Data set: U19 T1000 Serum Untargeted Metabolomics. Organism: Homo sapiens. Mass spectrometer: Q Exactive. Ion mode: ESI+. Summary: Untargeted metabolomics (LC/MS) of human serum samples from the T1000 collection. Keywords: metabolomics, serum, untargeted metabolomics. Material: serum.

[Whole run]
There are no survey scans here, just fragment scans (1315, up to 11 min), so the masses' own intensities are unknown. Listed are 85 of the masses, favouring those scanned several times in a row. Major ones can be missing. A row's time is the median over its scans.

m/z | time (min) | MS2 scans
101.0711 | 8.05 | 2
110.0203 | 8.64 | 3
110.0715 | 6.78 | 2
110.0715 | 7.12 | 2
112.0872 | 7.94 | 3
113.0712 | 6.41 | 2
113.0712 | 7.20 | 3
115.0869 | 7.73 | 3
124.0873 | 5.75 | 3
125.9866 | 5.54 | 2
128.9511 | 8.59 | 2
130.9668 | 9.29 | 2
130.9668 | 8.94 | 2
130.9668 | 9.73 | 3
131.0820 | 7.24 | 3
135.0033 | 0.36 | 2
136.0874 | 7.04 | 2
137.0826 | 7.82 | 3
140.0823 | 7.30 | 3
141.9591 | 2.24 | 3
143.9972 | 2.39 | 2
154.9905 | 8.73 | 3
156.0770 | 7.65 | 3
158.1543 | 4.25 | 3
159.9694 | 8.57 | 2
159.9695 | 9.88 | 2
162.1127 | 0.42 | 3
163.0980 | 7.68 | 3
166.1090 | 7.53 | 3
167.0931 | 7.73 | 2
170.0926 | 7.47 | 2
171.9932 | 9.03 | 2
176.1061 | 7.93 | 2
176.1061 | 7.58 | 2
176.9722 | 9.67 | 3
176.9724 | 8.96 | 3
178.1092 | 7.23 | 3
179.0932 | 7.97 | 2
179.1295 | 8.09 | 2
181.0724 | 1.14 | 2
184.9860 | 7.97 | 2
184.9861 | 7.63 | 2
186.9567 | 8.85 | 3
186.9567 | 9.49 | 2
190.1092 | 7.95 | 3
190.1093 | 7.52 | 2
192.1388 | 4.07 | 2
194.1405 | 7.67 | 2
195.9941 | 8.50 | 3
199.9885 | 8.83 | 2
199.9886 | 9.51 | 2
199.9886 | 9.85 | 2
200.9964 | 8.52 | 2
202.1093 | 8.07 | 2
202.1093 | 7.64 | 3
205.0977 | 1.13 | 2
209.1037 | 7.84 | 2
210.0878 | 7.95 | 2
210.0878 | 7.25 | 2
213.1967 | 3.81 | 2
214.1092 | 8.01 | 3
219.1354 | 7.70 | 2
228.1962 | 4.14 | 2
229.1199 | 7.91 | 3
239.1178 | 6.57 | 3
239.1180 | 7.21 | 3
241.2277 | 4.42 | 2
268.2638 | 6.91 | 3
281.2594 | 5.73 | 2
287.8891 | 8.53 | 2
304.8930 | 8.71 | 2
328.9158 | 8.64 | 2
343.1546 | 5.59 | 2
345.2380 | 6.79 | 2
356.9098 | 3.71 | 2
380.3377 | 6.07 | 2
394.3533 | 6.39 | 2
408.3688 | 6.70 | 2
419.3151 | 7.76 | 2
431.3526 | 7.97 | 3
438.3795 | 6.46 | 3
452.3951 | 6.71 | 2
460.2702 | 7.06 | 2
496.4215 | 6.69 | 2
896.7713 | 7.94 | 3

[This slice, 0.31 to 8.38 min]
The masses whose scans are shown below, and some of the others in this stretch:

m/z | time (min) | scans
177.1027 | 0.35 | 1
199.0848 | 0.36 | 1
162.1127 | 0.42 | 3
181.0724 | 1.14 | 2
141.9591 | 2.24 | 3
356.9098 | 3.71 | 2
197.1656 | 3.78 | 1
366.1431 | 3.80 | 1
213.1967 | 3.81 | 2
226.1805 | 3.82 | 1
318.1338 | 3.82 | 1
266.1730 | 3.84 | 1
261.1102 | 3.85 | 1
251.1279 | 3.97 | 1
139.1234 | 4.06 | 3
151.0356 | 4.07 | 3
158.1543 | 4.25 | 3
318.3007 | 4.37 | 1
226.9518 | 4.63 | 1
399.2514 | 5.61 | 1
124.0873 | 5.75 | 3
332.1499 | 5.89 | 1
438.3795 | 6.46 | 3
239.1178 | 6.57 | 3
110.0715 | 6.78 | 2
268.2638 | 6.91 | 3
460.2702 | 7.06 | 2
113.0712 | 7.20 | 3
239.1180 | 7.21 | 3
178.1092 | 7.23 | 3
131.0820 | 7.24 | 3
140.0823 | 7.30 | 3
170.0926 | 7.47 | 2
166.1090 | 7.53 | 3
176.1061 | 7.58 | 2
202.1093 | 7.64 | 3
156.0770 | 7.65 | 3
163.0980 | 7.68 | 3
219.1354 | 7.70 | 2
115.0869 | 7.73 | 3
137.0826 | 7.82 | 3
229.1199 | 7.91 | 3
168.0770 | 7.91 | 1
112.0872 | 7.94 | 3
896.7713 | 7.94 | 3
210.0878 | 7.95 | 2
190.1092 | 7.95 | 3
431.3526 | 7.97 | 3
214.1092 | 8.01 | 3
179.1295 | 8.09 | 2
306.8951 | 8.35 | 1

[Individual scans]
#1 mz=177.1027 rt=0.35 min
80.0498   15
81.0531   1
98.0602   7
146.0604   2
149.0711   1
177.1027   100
cotinine, CN1C(=O)CCC1c1cccnc1; C10H12N2O, [M+H]+. No standard was run. Likely class: Pyridines and derivatives.
Peak assignments: 177.1027 precursor | 146.0604 C9H8NO+ (loss of CH5N) | 98.0602 C5H8NO+ (piece *C1CCC(=O)N1C) | 80.0498 C5H6N+ (piece *c1cccnc1)
Possible structures for C10H12N2O [M+H]+ (probability): cotinine, CN1C(=O)CCC1c1cccnc1: 0.95 | other: 0.05

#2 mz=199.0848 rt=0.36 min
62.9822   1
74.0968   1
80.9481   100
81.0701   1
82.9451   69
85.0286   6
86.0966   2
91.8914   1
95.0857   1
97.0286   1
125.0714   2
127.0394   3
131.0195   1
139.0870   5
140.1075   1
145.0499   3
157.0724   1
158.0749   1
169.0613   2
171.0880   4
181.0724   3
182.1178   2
Comes out with scan 1, and the two masses fit one molecule, C10H12N2O, as [M+H]+ there and [M+Na]+ here. So this ion is probably C10H12N2NaO+.

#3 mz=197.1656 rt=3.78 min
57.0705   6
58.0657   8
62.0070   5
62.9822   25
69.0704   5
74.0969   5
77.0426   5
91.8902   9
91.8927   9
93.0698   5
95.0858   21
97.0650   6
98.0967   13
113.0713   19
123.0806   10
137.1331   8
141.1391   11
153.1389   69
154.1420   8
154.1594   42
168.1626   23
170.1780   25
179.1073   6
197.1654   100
Tentative composition C11H21N2O+.
Peak assignments: 197.1654 precursor | 154.1594 C10H20N+ (loss of HNCO) | 153.1389 C9H17N2+ (loss of C2H4O) | 141.1391 C8H17N2+ (loss of C3H4O) | 137.1331 C10H17+ (loss of CH4N2O) | 123.0806 C8H11O+ (loss of C3H10N2) | 113.0713 C5H9N2O+ (loss of C6H12) | 98.0967 C6H12N+ (loss of C5H9NO) | 97.0650 C6H9O+ (loss of C5H12N2) | 95.0858 C7H11+ (loss of C4H10N2O) | 93.0698 C7H9+ (loss of C4H12N2O) | 74.0969 C4H12N+ (loss of C7H9NO) | 69.0704 C5H9+ (loss of C6H12N2O) | 58.0657 C3H8N+ (loss of C8H13NO) | 57.0705 C4H9+ (loss of C7H12N2O)
Possible structures for C11H20N2O [M+H]+ (probability): CC(C)=CCCC(C)=CCNC(N)=O (in silico): 0.10 | other: 0.90

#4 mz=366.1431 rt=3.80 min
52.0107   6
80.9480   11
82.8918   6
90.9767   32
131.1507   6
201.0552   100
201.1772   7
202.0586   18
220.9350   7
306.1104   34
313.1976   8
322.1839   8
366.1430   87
Tentative composition C18H21N3NaO4+. This ion alone may not settle the call.
Peak assignments: 366.1430 precursor | 306.1104 C17H17NNaO3+ (loss of CH4N2O) | 201.0552 C12H9O3+ (loss of C6H12N3NaO)

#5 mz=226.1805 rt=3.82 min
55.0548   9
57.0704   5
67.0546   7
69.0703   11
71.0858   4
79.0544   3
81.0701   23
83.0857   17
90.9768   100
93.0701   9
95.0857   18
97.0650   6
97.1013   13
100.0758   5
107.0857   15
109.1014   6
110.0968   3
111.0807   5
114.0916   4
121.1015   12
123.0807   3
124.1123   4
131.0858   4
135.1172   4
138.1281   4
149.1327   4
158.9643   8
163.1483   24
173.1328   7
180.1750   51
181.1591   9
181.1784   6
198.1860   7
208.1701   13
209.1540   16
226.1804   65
Tentative composition C13H24NO2+.
Peak assignments: 226.1804 precursor | 209.1540 C13H21O2+ (loss of NH3) | 208.1701 C13H22NO+ (loss of H2O) | 198.1860 C12H24NO+ (loss of CO) | 181.1591 C12H21O+ (loss of CH3NO) | 180.1750 C12H22N+ (loss of CH2O2) | 173.1328 C13H17+ (loss of 2 H2O + NH3) | 163.1483 C12H19+ (loss of CH5NO2) | 149.1327 C11H17+ (loss of C2H7NO2) | 138.1281 C9H16N+ (loss of C4H8O2) | 135.1172 C10H15+ (loss of C3H9NO2) | 121.1015 C9H13+ (loss of C4H11NO2) | 111.0807 C7H11O+ (loss of C6H13NO) | 109.1014 C8H13+ (loss of C5H11NO2) | 107.0857 C8H11+ (loss of C5H13NO2) | 100.0758 C5H10NO+ (loss of C8H14O) | 97.1013 C7H13+ (loss of C6H11NO2) | 97.0650 C6H9O+ (loss of C7H15NO) | 95.0857 C7H11+ (loss of C6H13NO2) | 93.0701 C7H9+ (loss of C6H15NO2) | 83.0857 C6H11+ (loss of C7H13NO2) | 81.0701 C6H9+ (loss of C7H15NO2) | 69.0703 C5H9+ (loss of C8H15NO2) | 67.0546 C5H7+ (loss of C8H17NO2) | 57.0704 C4H9+ (loss of C9H15NO2) | 55.0548 C4H7+ (loss of C9H17NO2)

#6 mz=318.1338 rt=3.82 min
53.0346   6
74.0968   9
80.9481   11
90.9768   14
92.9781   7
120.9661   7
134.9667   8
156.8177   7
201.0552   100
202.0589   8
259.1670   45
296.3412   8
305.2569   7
The ion is C17H20NO5+. This scan alone may not settle the call.
Peak assignments: 201.0552 C12H9O3+ (loss of C5H11NO2) | 74.0968 C4H12N+

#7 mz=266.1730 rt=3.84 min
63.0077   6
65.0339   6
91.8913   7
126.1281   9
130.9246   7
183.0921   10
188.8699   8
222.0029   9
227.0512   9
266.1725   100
The ion is C13H25NNaO3+. This ion alone may not settle the call.

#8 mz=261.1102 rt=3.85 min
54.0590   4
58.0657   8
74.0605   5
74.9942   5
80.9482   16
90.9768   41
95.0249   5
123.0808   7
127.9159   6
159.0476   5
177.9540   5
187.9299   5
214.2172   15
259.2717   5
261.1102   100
The ion is C13H18NaO4+. This ion alone may not settle the call.

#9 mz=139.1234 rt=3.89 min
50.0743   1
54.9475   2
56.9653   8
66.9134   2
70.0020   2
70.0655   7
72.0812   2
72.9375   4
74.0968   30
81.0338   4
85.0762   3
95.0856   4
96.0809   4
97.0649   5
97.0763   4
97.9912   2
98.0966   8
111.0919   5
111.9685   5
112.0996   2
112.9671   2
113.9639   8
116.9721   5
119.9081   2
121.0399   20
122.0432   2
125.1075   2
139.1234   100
Tentative composition C8H15N2+. This spectrum alone may not be enough to confirm it.
Peak assignments: 139.1234 precursor | 125.1075 C7H13N2+ (loss of CH2) | 111.0919 C6H11N2+ (loss of C2H4) | 98.0966 C6H12N+ (loss of C2H3N) | 97.0763 C5H9N2+ (loss of C3H6) | 96.0809 C6H10N+ (loss of C2H5N) | 95.0856 C7H11+ (loss of CH4N2) | 85.0762 C4H9N2+ (loss of C4H6) | 74.0968 C4H12N+ (loss of C4H3N) | 72.0812 C4H10N+ (loss of C4H5N) | 70.0655 C4H8N+ (loss of C4H7N)

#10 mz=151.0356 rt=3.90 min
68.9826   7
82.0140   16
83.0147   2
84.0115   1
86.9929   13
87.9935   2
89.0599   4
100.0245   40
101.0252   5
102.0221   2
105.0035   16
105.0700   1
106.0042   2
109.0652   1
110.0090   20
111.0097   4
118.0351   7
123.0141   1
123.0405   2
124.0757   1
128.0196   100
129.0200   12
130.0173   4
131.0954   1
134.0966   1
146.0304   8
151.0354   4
Probably not a sample metabolite as such: magnesium adduct ion, MgC5H7N2O2+.

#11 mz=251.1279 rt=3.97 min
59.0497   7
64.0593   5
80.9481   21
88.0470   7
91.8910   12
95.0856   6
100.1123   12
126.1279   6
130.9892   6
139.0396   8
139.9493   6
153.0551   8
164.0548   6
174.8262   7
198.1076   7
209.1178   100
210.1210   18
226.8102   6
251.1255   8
The ion is C14H19O4+. This scan alone may not settle the call.
Peak assignments: 251.1255 precursor | 209.1178 C12H17O3+ (loss of C2H2O) | 153.0551 C8H9O3+ (loss of C6H10O) | 139.0396 C7H7O3+ (loss of C7H12O) | 95.0856 C7H11+ (loss of C7H8O4) | 59.0497 C3H7O+ (loss of C11H12O3)

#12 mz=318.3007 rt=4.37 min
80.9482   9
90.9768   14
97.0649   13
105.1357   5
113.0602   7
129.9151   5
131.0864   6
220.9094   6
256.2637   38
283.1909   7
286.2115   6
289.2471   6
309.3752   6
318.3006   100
C18H40NO3+; most likely C18H39NO3 as [M+H]+. No structure assigned.

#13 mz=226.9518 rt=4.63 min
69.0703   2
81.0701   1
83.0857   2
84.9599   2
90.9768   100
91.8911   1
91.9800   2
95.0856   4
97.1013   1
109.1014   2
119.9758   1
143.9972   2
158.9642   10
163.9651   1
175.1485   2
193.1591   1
Likely salt cluster ion.

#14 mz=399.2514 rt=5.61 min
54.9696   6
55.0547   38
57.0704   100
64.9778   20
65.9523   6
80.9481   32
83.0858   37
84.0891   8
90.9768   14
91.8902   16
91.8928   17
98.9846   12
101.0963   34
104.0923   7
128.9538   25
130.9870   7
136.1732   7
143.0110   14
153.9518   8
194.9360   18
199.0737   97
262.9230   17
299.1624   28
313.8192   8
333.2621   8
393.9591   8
[M+H]+ of C18H39O7P, probably Tri(butoxyethyl)phosphate, CCCCOCCOP(=O)(OCCOCCCC)OCCOCCCC.
Peak assignments: 299.1624 C12H28O6P+ (piece *OP(=O)(OCCOCCCC)OCCOCCCC) | 199.0737 C6H16O5P+ | 143.0110 C2H8O5P+ | 101.0963 C6H13O+ (piece *CCOCCCC) | 98.9846 H4O4P+ | 83.0858 C6H11+ | 57.0704 C4H9+ (piece *CCCC) | 55.0547 C4H7+
Possible structures for C18H39O7P [M+H]+ (probability): Tri(butoxyethyl)phosphate, CCCCOCCOP(=O)(OCCOCCCC)OCCOCCCC: 0.80 | tris[2-(2-methylpropoxy)ethyl] phosphate, CC(C)COCCOP(=O)(OCCOCC(C)C)OCCOCC(C)C: 0.04 | other: 0.16

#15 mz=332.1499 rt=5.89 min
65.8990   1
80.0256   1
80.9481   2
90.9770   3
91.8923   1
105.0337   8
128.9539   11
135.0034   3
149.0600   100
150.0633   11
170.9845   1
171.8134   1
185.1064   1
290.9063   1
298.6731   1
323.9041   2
Tentative composition C18H22NO5+. This ion alone may not settle the call.
Peak assignments: 149.0600 C9H9O2+ (loss of C9H13NO3) | 105.0337 C7H5O+

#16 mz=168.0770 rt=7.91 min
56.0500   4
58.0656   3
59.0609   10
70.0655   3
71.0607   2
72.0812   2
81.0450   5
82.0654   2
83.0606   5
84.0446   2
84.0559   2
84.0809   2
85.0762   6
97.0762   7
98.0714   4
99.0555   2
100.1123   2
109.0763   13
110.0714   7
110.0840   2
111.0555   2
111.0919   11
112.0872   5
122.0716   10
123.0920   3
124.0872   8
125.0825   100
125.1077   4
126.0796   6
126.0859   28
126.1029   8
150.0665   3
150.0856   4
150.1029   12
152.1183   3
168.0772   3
Tentative composition C7H10N3O2+. Some main peaks are unassigned, so the spectrum may be mixed.

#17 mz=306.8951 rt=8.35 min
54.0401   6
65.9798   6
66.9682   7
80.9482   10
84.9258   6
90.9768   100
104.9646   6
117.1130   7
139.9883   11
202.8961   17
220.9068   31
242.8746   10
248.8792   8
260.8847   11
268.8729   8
Likely inorganic or metal-containing ion.

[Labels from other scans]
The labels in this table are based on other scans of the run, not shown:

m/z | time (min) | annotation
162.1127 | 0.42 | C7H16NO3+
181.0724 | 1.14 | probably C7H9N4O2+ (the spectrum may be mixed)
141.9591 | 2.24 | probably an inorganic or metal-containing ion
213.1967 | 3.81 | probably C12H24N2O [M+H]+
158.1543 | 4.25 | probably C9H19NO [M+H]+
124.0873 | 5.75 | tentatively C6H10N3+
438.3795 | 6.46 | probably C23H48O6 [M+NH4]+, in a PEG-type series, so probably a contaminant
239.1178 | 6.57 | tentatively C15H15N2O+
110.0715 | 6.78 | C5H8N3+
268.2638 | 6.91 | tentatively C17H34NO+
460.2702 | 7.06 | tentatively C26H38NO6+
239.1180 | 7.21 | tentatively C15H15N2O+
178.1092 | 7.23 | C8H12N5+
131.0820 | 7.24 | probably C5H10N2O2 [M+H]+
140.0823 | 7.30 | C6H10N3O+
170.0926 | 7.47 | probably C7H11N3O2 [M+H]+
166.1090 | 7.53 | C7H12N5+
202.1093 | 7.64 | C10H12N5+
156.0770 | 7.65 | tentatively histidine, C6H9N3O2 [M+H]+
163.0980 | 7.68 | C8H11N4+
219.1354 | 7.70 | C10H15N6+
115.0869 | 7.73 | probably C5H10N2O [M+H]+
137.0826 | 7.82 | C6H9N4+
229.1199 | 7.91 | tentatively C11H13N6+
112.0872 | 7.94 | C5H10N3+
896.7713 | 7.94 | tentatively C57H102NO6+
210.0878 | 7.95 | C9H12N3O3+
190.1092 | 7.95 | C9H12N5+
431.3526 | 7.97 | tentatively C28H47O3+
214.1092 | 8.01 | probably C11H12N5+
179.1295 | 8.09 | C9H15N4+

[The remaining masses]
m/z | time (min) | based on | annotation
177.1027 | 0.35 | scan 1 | cotinine, C10H12N2O [M+H]+
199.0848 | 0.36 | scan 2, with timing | probably [M+Na]+ of the molecule that gives 177.1027 (cotinine)
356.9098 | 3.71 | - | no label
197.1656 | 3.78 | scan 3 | tentatively C11H21N2O+
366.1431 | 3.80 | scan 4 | tentatively C18H21N3NaO4+
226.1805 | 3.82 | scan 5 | tentatively C13H24NO2+
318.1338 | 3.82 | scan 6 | probably C17H20NO5+
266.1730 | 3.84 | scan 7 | probably C13H25NNaO3+
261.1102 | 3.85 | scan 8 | probably C13H18NaO4+
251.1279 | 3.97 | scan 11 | probably C14H19O4+
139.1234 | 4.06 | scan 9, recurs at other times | tentatively C8H15N2+ (perhaps background, or a peak's tail)
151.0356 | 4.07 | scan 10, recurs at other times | probably a magnesium adduct ion (perhaps background, or a peak's tail)
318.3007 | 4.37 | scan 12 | probably C18H39NO3 [M+H]+
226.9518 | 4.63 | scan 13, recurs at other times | probably a salt cluster ion (perhaps background, or a peak's tail)
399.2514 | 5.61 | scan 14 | likely Tri(butoxyethyl)phosphate, C18H39O7P [M+H]+, usually a lab contaminant
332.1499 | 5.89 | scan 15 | tentatively C18H22NO5+
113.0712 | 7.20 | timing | probably [M+H-H2O]+ of the molecule that gives 131.0820 (C5H10N2O2)
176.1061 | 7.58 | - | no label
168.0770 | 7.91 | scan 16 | tentatively C7H10N3O2+ (the spectrum may be mixed)
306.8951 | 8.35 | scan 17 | probably an inorganic or metal-containing ion

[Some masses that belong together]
- At 0.35 min, 2 masses probably come from one molecule, cotinine (C10H12N2O): 177.1027 [M+H]+ and 199.0848 [M+Na]+.
- At 7.24 min, 2 masses probably come from one molecule, C5H10N2O2: 131.0820 [M+H]+ and 113.0712 [M+H-H2O]+.